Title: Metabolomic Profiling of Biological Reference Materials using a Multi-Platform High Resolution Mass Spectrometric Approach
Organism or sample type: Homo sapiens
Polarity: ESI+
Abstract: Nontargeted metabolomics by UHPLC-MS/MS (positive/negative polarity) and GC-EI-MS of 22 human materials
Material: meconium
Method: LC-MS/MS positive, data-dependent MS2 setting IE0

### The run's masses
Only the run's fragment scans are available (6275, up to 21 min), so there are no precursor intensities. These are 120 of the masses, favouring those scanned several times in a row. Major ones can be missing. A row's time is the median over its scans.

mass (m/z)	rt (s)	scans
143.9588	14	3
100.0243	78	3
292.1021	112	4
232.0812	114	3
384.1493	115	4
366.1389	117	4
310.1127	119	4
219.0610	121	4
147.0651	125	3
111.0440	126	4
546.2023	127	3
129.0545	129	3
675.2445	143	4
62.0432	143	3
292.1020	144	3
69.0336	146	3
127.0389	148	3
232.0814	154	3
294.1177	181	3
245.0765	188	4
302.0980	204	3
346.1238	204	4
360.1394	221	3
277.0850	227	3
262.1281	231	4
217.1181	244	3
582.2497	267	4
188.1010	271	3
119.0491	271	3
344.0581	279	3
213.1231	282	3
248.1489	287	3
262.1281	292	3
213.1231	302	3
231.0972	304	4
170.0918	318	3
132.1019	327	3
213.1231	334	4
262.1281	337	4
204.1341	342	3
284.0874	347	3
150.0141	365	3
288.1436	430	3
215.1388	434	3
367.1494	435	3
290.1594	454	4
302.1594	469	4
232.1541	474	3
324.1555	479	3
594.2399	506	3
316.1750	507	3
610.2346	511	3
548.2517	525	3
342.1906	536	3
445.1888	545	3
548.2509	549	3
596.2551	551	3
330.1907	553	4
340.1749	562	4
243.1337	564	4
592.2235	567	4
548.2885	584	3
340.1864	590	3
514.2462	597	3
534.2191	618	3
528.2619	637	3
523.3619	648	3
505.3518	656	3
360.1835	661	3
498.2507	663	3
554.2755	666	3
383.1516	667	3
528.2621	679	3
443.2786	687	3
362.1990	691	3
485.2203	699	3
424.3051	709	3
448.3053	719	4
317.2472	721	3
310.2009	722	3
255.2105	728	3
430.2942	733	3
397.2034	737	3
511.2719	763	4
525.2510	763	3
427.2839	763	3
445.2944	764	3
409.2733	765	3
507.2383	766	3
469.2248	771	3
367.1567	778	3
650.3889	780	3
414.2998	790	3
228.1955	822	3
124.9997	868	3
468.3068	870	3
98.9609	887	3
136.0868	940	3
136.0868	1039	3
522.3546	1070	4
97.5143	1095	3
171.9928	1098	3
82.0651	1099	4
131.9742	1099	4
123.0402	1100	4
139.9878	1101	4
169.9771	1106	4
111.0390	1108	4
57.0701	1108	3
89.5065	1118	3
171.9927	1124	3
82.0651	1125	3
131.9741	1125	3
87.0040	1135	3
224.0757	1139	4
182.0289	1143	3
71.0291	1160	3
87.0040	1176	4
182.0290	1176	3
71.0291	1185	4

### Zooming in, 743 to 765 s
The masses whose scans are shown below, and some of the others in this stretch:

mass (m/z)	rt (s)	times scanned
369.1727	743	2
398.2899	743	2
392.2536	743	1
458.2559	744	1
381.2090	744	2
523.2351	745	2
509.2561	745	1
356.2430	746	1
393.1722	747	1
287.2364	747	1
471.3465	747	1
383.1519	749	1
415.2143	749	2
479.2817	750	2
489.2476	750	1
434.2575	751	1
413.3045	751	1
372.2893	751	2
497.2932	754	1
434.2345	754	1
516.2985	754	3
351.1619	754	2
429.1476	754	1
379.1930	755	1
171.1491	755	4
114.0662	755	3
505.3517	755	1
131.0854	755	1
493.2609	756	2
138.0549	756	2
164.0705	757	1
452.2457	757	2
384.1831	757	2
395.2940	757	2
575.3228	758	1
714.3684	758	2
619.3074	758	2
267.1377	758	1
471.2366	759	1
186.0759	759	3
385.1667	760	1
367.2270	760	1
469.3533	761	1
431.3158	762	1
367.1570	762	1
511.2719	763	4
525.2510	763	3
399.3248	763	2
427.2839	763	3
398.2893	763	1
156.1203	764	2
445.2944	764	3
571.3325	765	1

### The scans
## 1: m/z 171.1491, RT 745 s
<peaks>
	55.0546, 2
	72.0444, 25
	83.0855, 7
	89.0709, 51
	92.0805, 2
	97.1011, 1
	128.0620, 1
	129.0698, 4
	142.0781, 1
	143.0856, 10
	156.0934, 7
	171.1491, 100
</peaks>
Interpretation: C9H19N2O+; most likely C9H18N2O as [M+H]+. No structure assigned. Estimated probability 0.89.
Assigned peaks:
m/z 55.0546 C4H7+
m/z 72.0444 C3H6NO+
m/z 83.0855 C6H11+
m/z 89.0709 C3H9N2O+
m/z 171.1491 C9H19N2O+ precursor
Ranked candidates for C9H18N2O [M+H]+:
3-Cyclohexyl-1,1-dimethylurea, CN(C)C(=O)NC1CCCCC1 27%
none of these 73%

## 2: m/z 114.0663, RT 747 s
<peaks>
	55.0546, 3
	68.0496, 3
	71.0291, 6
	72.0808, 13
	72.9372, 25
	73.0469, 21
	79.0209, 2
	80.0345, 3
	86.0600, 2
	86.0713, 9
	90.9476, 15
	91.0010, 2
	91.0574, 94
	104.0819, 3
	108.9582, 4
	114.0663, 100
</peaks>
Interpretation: Ion formula probably C4H8N3O+. The call may need more than this one scan. Much of the strong signal is not assigned to this ion.

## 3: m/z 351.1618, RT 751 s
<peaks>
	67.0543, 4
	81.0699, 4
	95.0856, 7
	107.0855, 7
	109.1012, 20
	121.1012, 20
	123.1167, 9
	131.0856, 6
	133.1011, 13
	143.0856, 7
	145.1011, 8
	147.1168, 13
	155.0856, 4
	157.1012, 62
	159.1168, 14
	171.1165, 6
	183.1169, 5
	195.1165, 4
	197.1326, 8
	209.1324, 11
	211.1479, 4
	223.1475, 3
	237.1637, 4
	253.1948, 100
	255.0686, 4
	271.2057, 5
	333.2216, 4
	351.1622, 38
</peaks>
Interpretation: Ion formula probably C19H27O4S+. Estimated probability 0.54.
Assigned peaks:
m/z 81.0699 C6H9+
m/z 95.0856 C7H11+
m/z 107.0855 C8H11+
m/z 109.1012 C8H13+
m/z 121.1012 C9H13+
m/z 123.1167 C9H15+
m/z 131.0856 C10H11+
m/z 133.1011 C10H13+
m/z 143.0856 C11H11+
m/z 145.1011 C11H13+
m/z 147.1168 C11H15+
m/z 155.0856 C12H11+
m/z 157.1012 C12H13+
m/z 159.1168 C12H15+
m/z 171.1165 C13H15+
m/z 183.1169 C14H15+
m/z 197.1326 C15H17+
m/z 209.1324 C16H17+
m/z 211.1479 C16H19+
m/z 237.1637 C18H21+
m/z 253.1948 C19H25+
m/z 271.2057 C19H27O+
m/z 351.1622 C19H27O4S+ precursor

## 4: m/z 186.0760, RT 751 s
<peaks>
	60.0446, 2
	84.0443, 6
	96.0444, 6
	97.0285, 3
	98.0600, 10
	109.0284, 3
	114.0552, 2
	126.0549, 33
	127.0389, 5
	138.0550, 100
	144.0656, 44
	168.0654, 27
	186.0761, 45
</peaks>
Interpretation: Composition C8H12NO4+; not identified further. Estimated probability 1.00. Likely class: Organooxygen compounds.
Assigned peaks:
m/z 84.0443 C4H6NO+
m/z 96.0444 C5H6NO+
m/z 98.0600 C5H8NO+
m/z 126.0549 C6H8NO2+
m/z 127.0389 C6H7O3+
m/z 138.0550 C7H8NO2+
m/z 144.0656 C6H10NO3+
m/z 168.0654 C8H10NO3+
m/z 186.0761 C8H12NO4+ precursor

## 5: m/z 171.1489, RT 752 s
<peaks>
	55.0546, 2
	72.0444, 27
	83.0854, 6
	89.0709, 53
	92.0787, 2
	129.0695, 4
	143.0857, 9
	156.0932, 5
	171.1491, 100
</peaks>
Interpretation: C9H19N2O+; most likely C9H18N2O as [M+H]+. No structure assigned. Estimated probability 0.90.
Assigned peaks:
m/z 72.0444 C3H6NO+
m/z 83.0854 C6H11+
m/z 89.0709 C3H9N2O+
m/z 171.1491 C9H19N2O+ precursor
Ranked candidates for C9H18N2O [M+H]+:
3-Cyclohexyl-1,1-dimethylurea, CN(C)C(=O)NC1CCCCC1 36%
none of these 64%

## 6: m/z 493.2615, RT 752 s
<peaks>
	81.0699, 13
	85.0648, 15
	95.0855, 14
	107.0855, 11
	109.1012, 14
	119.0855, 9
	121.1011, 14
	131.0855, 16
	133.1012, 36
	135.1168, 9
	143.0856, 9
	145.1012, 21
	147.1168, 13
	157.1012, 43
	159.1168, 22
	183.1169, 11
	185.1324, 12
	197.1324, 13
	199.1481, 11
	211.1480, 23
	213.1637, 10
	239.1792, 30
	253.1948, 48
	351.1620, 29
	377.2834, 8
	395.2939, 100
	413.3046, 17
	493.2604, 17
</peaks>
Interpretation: Ion formula probably C27H41O6S+. This ion alone may not settle the call. Estimated probability 0.74.
Assigned peaks:
m/z 81.0699 C6H9+
m/z 85.0648 C5H9O+
m/z 95.0855 C7H11+
m/z 107.0855 C8H11+
m/z 109.1012 C8H13+
m/z 119.0855 C9H11+
m/z 121.1011 C9H13+
m/z 131.0855 C10H11+
m/z 133.1012 C10H13+
m/z 135.1168 C10H15+
m/z 143.0856 C11H11+
m/z 145.1012 C11H13+
m/z 147.1168 C11H15+
m/z 157.1012 C12H13+
m/z 159.1168 C12H15+
m/z 183.1169 C14H15+
m/z 185.1324 C14H17+
m/z 197.1324 C15H17+
m/z 199.1481 C15H19+
m/z 211.1480 C16H19+
m/z 213.1637 C16H21+
m/z 239.1792 C18H23+
m/z 253.1948 C19H25+
m/z 351.1620 C19H27O4S+
m/z 395.2939 C27H39O2+
m/z 413.3046 C27H41O3+
m/z 493.2604 C27H41O6S+ precursor

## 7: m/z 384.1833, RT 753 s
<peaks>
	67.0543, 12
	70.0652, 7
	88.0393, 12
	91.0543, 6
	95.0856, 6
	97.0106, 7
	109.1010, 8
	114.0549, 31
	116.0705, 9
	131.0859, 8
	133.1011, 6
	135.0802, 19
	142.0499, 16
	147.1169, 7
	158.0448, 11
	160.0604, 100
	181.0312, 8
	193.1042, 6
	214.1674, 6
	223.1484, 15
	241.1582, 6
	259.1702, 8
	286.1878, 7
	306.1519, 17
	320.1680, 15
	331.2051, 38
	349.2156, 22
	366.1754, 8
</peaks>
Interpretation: Ion formula probably C19H30NO5S+. Estimated probability 0.55.
Assigned peaks:
m/z 67.0543 C5H7+
m/z 70.0652 C4H8N+
m/z 88.0393 C3H6NO2+
m/z 91.0543 C7H7+
m/z 95.0856 C7H11+
m/z 97.0106 C5H5S+
m/z 109.1010 C8H13+
m/z 114.0549 C5H8NO2+
m/z 116.0705 C5H10NO2+
m/z 131.0859 C10H11+
m/z 133.1011 C10H13+
m/z 135.0802 C9H11O+
m/z 142.0499 C6H8NO3+
m/z 147.1169 C11H15+
m/z 158.0448 C6H8NO4+
m/z 160.0604 C6H10NO4+
m/z 181.0312 C9H9O2S+
m/z 193.1042 C12H17S+
m/z 223.1484 C17H19+
m/z 241.1582 C17H21O+
m/z 259.1702 C17H23O2+
m/z 306.1519 C17H24NO2S+
m/z 320.1680 C18H26NO2S+
Ranked candidates for C19H29NO5S [M+H]+:
CC12CCC3C(C(O)C=C4CC(OS(N)(=O)=O)CCC43C)C1CCC2=O 7%
CC1=CC(=O)OC2CC(CCCCCCC1)OC(O)(C1CSC(=O)N1)C2 5%
none of these 88%

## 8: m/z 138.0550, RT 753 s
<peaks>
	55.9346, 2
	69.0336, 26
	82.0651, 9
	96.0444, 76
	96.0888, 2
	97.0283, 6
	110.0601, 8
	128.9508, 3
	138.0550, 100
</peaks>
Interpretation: Composition C7H8NO2+; not identified further. Possibly formed in the source. Estimated probability 1.00.
Assigned peaks:
m/z 69.0336 C4H5O+
m/z 82.0651 C5H8N+
m/z 96.0444 C5H6NO+
m/z 97.0283 C5H5O2+
m/z 110.0601 C6H8NO+
m/z 138.0550 C7H8NO2+ precursor

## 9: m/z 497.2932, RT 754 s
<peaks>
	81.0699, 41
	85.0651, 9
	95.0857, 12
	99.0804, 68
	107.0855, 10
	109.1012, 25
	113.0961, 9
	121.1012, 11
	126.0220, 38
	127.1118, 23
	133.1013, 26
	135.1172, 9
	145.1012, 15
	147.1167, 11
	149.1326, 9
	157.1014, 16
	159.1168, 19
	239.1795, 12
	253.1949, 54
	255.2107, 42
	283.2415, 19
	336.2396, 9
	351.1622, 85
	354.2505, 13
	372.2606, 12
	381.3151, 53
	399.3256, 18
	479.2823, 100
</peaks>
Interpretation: Mass differences fit H2O to 479.2823. Low-mass fragments fit 159.1168 C12H15+, 157.1014 C12H13+, 149.1326 C11H17+, 147.1167 C11H15+, 145.1012 C11H13+, 135.1172 C10H15+, 133.1013 C10H13+, 127.1118 C8H15O+, 121.1012 C9H13+, 113.0961 C7H13O+, 109.1012 C8H13+, 107.0855 C8H11+, 99.0804 C6H11O+, 95.0857 C7H11+, 85.0651 C5H9O+, 81.0699 C6H9+. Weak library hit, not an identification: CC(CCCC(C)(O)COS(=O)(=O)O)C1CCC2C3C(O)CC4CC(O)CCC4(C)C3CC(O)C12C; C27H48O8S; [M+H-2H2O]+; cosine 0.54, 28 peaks. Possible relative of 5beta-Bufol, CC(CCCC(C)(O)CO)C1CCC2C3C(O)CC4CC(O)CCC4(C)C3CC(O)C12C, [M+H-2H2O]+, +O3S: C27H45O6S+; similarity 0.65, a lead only.

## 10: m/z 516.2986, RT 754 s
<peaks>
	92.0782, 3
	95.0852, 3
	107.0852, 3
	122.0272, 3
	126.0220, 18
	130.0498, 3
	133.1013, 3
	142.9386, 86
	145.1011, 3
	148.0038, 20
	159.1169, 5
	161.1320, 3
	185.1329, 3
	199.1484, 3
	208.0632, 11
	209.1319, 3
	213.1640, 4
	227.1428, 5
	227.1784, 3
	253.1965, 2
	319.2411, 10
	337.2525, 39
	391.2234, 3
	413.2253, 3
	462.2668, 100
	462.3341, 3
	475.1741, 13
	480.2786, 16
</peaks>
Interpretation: C26H46NO7S+; most likely C26H45NO7S as [M+H]+. No structure assigned. Estimated probability 0.79.
Assigned peaks:
m/z 126.0220 C2H8NO3S+
m/z 159.1169 C12H15+
m/z 208.0632 C7H14NO4S+
m/z 213.1640 C16H21+
m/z 227.1428 C16H19O+
m/z 319.2411 C24H31+
m/z 337.2525 C24H33O+
m/z 462.2668 C26H40NO4S+
m/z 480.2786 C26H42NO5S+
Ranked candidates for C26H45NO7S [M+H]+:
taurohyocholic acid, CC(CCC(=O)NCCS(=O)(=O)O)C1CCC2C3C(O)C(O)C4CC(O)CCC4(C)C3CCC12C 22%
CC(CCC(=O)NCCS(=O)(=O)O)C1CCC2C3(O)CCC4CC(O)CCC4(C)C3CC(O)C12C 12%
CC(CCC(=O)NCCS(=O)(=O)O)C1CCC2C3CC(O)C4CC(O)CCC4(C)C3CC(O)C12C 4%
none of these 62%

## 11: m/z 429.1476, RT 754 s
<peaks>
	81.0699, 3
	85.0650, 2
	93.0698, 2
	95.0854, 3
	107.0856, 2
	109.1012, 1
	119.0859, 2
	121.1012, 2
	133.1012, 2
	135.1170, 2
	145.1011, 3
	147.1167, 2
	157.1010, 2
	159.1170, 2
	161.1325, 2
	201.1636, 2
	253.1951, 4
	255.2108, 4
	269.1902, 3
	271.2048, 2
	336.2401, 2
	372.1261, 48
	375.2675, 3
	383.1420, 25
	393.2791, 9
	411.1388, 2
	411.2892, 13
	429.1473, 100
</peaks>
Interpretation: Mass differences fit CH2O2 to 383.1420. Ranked ion formulas (unconfirmed): C22H25N2O5S+ 0.74. Top candidate: [M+H]+ of C22H24N2O5S. If C22H25N2O5S+: peaks explained: 383.1420 C21H23N2O3S+, 372.1261 C20H22NO4S+, 269.1902 C19H25O+, 253.1951 C19H25+, 159.1170 C12H15+, 145.1011 C11H13+, 133.1012 C10H13+, 121.1012 C9H13+, 107.0856 C8H11+, 95.0854 C7H11+, 81.0699 C6H9+.

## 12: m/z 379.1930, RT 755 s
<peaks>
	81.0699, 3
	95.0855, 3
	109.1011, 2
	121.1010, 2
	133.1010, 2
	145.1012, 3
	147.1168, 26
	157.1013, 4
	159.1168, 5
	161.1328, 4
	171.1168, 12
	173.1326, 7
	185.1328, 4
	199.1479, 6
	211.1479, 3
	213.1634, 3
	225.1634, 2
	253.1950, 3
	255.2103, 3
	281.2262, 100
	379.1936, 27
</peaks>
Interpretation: Ion formula probably C21H31O4S+. Estimated probability 0.70.
Assigned peaks:
m/z 147.1168 C11H15+
m/z 157.1013 C12H13+
m/z 159.1168 C12H15+
m/z 171.1168 C13H15+
m/z 173.1326 C13H17+
m/z 199.1479 C15H19+
m/z 281.2262 C21H29+
m/z 379.1936 C21H31O4S+ precursor

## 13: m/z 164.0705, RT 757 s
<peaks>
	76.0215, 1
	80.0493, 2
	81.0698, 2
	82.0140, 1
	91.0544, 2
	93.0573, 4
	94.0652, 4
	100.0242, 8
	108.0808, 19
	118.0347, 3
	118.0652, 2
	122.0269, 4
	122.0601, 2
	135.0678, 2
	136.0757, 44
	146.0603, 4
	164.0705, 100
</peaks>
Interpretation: Composition C9H10NO2+; not identified further. This scan alone may not settle the call. Estimated probability 0.98.
Assigned peaks:
m/z 80.0493 C5H6N+
m/z 81.0698 C6H9+
m/z 93.0573 C6H7N+•
m/z 94.0652 C6H8N+
m/z 108.0808 C7H10N+
m/z 122.0601 C7H8NO+
m/z 136.0757 C8H10NO+
m/z 146.0603 C9H8NO+
m/z 164.0705 C9H10NO2+ precursor

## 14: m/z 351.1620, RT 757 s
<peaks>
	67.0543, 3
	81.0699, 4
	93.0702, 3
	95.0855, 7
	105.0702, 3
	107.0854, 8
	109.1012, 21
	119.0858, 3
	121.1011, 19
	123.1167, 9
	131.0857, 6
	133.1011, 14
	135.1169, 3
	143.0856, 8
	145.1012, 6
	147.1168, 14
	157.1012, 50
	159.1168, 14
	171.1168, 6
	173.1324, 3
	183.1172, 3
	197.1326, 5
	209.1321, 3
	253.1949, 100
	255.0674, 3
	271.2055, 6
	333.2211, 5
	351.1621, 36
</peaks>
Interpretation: Ion formula probably C19H27O4S+. Estimated probability 0.54.
Assigned peaks:
m/z 81.0699 C6H9+
m/z 95.0855 C7H11+
m/z 107.0854 C8H11+
m/z 109.1012 C8H13+
m/z 121.1011 C9H13+
m/z 123.1167 C9H15+
m/z 131.0857 C10H11+
m/z 133.1011 C10H13+
m/z 143.0856 C11H11+
m/z 145.1012 C11H13+
m/z 147.1168 C11H15+
m/z 157.1012 C12H13+
m/z 159.1168 C12H15+
m/z 171.1168 C13H15+
m/z 197.1326 C15H17+
m/z 253.1949 C19H25+
m/z 271.2055 C19H27O+
m/z 351.1621 C19H27O4S+ precursor

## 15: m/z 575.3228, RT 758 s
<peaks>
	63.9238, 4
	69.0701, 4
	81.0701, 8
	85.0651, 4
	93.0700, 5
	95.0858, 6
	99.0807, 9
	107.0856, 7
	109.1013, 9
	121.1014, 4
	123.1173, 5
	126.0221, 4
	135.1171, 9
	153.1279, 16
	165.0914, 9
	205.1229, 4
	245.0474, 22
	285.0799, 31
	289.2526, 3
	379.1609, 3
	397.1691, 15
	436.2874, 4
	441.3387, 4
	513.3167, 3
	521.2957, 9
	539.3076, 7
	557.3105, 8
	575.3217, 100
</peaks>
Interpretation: Low-mass fragments fit 165.0914 C10H13O2+, 153.1279 C10H17O+, 135.1171 C10H15+, 123.1173 C9H15+, 121.1014 C9H13+, 109.1013 C8H13+, 107.0856 C8H11+, 99.0807 C6H11O+, 95.0858 C7H11+, 93.0700 C7H9+, 85.0651 C5H9O+, 81.0701 C6H9+, 69.0701 C5H9+.

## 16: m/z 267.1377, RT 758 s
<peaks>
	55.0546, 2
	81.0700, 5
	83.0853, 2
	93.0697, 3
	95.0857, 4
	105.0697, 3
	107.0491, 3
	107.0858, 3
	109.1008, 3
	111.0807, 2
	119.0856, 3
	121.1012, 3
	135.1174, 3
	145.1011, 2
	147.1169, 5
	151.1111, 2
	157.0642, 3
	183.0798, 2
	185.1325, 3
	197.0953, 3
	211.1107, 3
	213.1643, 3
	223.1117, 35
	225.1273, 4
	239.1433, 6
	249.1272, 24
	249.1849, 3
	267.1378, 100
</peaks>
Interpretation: Composition C18H19O2+; not identified further. Estimated probability 1.00.
Assigned peaks:
m/z 55.0546 C4H7+
m/z 81.0700 C6H9+
m/z 83.0853 C6H11+
m/z 93.0697 C7H9+
m/z 95.0857 C7H11+
m/z 105.0697 C8H9+
m/z 107.0491 C7H7O+
m/z 107.0858 C8H11+
m/z 109.1008 C8H13+
m/z 111.0807 C7H11O+
m/z 119.0856 C9H11+
m/z 121.1012 C9H13+
m/z 135.1174 C10H15+
m/z 145.1011 C11H13+
m/z 147.1169 C11H15+
m/z 151.1111 C10H15O+
m/z 157.0642 C11H9O+
m/z 183.0798 C13H11O+
m/z 185.1325 C14H17+
m/z 197.0953 C14H13O+
m/z 211.1107 C15H15O+
m/z 223.1117 C16H15O+
m/z 225.1273 C16H17O+
m/z 239.1433 C17H19O+
m/z 249.1272 C18H17O+
m/z 267.1378 C18H19O2+ precursor

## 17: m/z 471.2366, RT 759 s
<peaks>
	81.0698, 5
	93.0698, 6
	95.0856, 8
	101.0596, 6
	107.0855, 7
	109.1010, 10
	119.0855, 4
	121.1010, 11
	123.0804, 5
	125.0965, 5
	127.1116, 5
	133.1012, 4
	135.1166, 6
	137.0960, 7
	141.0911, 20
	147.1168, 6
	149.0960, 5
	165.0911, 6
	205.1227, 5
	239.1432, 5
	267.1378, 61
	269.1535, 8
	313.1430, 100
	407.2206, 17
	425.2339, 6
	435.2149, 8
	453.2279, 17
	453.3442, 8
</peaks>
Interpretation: Composition C27H35O7+; not identified further. Estimated probability 0.93.
Assigned peaks:
m/z 81.0698 C6H9+
m/z 93.0698 C7H9+
m/z 95.0856 C7H11+
m/z 101.0596 C5H9O2+
m/z 107.0855 C8H11+
m/z 109.1010 C8H13+
m/z 119.0855 C9H11+
m/z 121.1010 C9H13+
m/z 123.0804 C8H11O+
m/z 125.0965 C8H13O+
m/z 127.1116 C8H15O+
m/z 133.1012 C10H13+
m/z 135.1166 C10H15+
m/z 137.0960 C9H13O+
m/z 141.0911 C8H13O2+
m/z 147.1168 C11H15+
m/z 149.0960 C10H13O+
m/z 165.0911 C10H13O2+
m/z 205.1227 C13H17O2+
m/z 239.1432 C17H19O+
m/z 267.1378 C18H19O2+
m/z 269.1535 C18H21O2+
m/z 313.1430 C19H21O4+
m/z 407.2206 C26H31O4+
m/z 435.2149 C27H31O5+
m/z 453.2279 C27H33O6+

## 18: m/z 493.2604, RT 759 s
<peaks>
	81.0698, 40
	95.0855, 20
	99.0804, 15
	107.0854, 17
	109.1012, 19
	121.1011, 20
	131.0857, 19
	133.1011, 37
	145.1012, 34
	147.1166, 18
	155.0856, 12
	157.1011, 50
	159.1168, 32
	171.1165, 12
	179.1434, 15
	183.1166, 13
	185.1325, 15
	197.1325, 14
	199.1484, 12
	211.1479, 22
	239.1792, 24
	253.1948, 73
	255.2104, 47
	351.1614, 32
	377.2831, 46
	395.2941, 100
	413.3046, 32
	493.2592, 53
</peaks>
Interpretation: Ion formula probably C27H41O6S+. This ion alone may not settle the call. Estimated probability 0.85.
Assigned peaks:
m/z 81.0698 C6H9+
m/z 95.0855 C7H11+
m/z 99.0804 C6H11O+
m/z 107.0854 C8H11+
m/z 109.1012 C8H13+
m/z 121.1011 C9H13+
m/z 131.0857 C10H11+
m/z 133.1011 C10H13+
m/z 145.1012 C11H13+
m/z 147.1166 C11H15+
m/z 155.0856 C12H11+
m/z 157.1011 C12H13+
m/z 159.1168 C12H15+
m/z 171.1165 C13H15+
m/z 179.1434 C12H19O+
m/z 183.1166 C14H15+
m/z 185.1325 C14H17+
m/z 197.1325 C15H17+
m/z 199.1484 C15H19+
m/z 211.1479 C16H19+
m/z 239.1792 C18H23+
m/z 253.1948 C19H25+
m/z 255.2104 C19H27+
m/z 351.1614 C19H27O4S+
m/z 395.2941 C27H39O2+
m/z 413.3046 C27H41O3+
m/z 493.2592 C27H41O6S+ precursor

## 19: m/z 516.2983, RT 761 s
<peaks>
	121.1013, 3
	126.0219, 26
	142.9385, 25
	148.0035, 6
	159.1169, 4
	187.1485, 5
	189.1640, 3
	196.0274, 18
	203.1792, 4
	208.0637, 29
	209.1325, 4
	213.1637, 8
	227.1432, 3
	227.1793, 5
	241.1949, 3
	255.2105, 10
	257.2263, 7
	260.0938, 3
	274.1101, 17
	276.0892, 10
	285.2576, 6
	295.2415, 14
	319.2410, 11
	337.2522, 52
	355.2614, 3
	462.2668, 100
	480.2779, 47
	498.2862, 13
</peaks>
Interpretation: C26H46NO7S+; most likely C26H45NO7S as [M+H]+. No structure assigned. Estimated probability 0.93.
Assigned peaks:
m/z 126.0219 C2H8NO3S+
m/z 187.1485 C14H19+
m/z 196.0274 C5H10NO5S+
m/z 208.0637 C7H14NO4S+
m/z 209.1325 C16H17+
m/z 213.1637 C16H21+
m/z 227.1793 C17H23+
m/z 255.2105 C19H27+
m/z 257.2263 C19H29+
m/z 274.1101 C12H20NO4S+
m/z 276.0892 C11H18NO5S+
m/z 285.2576 C21H33+
m/z 319.2410 C24H31+
m/z 337.2522 C24H33O+
m/z 462.2668 C26H40NO4S+
m/z 480.2779 C26H42NO5S+
m/z 498.2862 C26H44NO6S+
Ranked candidates for C26H45NO7S [M+H]+:
CC(C(O)CC(=O)NCCS(=O)(=O)O)C1CCC2C3C(O)CC4CC(O)CCC4(C)C3CCC12C (in silico) 10%
none of these 90%

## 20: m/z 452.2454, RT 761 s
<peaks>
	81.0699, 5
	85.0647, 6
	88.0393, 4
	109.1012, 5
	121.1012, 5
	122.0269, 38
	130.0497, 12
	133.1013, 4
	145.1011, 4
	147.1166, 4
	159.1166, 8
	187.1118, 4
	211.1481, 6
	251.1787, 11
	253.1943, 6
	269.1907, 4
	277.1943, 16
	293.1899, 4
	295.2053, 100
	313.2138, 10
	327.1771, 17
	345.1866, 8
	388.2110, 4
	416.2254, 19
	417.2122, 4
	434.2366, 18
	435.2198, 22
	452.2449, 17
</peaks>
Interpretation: C24H38NO5S+; most likely C24H37NO5S as [M+H]+. No structure assigned. Estimated probability 0.81.
Assigned peaks:
m/z 81.0699 C6H9+
m/z 85.0647 C5H9O+
m/z 88.0393 C3H6NO2+
m/z 109.1012 C8H13+
m/z 121.1012 C9H13+
m/z 122.0269 C3H8NO2S+
m/z 130.0497 C5H8NO3+
m/z 147.1166 C11H15+
m/z 159.1166 C12H15+
m/z 187.1118 C13H15O+
m/z 211.1481 C16H19+
m/z 251.1787 C19H23+
m/z 253.1943 C19H25+
m/z 269.1907 C19H25O+
m/z 277.1943 C21H25+
m/z 295.2053 C21H27O+
m/z 327.1771 C21H27OS+
m/z 388.2110 C22H30NO5+
m/z 416.2254 C24H34NO3S+
m/z 434.2366 C24H36NO4S+
m/z 435.2198 C24H35O5S+
m/z 452.2449 C24H38NO5S+ precursor

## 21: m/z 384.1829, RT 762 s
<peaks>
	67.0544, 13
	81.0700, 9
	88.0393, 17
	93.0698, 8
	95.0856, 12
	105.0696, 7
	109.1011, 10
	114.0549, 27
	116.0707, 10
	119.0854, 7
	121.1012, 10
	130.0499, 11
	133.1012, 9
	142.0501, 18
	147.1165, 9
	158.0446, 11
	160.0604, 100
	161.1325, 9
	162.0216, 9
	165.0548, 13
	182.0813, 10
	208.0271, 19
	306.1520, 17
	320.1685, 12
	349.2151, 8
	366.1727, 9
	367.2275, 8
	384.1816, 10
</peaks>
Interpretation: Ion formula probably C19H30NO5S+. This ion alone may not settle the call. Estimated probability 0.66.
Assigned peaks:
m/z 67.0544 C5H7+
m/z 81.0700 C6H9+
m/z 93.0698 C7H9+
m/z 95.0856 C7H11+
m/z 105.0696 C8H9+
m/z 109.1011 C8H13+
m/z 119.0854 C9H11+
m/z 121.1012 C9H13+
m/z 133.1012 C10H13+
m/z 147.1165 C11H15+
m/z 158.0446 C6H8NO4+
m/z 160.0604 C6H10NO4+
m/z 161.1325 C12H17+
m/z 162.0216 C5H8NO3S+
m/z 165.0548 C9H9O3+
m/z 182.0813 C9H12NO3+
m/z 208.0271 C6H10NO5S+
m/z 306.1520 C17H24NO2S+
m/z 320.1685 C18H26NO2S+
m/z 366.1727 C19H28NO4S+
m/z 384.1816 C19H30NO5S+ precursor

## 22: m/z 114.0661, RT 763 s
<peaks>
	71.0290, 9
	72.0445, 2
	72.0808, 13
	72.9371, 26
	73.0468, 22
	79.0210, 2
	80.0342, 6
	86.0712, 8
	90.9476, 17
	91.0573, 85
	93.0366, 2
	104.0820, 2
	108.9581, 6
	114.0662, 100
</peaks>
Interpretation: Ion formula probably C4H8N3O+. The call may need more than this one scan. Much of the strong signal is not assigned to this ion.

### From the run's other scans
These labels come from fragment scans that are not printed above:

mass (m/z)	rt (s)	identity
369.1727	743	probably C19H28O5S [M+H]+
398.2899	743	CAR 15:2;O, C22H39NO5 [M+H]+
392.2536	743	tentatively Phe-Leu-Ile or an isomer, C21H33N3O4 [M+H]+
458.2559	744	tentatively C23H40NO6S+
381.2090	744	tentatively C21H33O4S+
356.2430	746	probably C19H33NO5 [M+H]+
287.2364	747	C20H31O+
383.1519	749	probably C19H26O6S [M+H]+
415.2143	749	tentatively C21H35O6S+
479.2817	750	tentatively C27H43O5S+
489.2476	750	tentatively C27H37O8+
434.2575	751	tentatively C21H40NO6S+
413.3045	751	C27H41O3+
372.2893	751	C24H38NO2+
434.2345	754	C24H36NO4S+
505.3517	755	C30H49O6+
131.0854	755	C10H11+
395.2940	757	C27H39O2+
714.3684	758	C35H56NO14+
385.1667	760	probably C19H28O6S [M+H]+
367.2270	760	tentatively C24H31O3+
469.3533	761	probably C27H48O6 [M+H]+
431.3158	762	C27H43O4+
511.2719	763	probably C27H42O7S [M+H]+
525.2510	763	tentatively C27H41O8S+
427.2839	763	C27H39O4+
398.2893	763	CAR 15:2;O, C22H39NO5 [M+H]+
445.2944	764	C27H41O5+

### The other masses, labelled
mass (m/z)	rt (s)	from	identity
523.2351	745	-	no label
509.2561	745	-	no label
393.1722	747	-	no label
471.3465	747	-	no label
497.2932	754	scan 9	no label
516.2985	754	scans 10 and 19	probably C26H45NO7S [M+H]+
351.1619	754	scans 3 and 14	tentatively C19H27O4S+
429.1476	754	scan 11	no label
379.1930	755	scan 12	tentatively C21H31O4S+
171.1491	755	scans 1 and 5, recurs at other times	probably C9H18N2O [M+H]+ (perhaps background, or a peak's tail)
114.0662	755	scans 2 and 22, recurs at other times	tentatively C4H8N3O+ (the spectrum may be mixed) (perhaps background, or a peak's tail)
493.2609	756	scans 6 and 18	tentatively C27H41O6S+
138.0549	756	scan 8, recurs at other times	C7H8NO2+ (perhaps background, or a peak's tail)
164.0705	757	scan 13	probably C9H10NO2+
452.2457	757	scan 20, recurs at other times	probably C24H37NO5S [M+H]+ (perhaps background, or a peak's tail)
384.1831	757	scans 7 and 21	tentatively C19H30NO5S+
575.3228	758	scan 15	no label
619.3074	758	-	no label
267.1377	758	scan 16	C18H19O2+
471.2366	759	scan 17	C27H35O7+
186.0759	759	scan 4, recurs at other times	C8H12NO4+ (perhaps background, or a peak's tail)
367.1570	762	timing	probably [M+H-H2O]+ of the molecule that gives 385.1667 (C19H28O6S)
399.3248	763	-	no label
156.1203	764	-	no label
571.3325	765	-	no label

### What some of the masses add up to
- At 760 s, 2 masses probably come from one molecule, C19H28O6S: 385.1667 [M+H]+ and 367.1570 [M+H-H2O]+.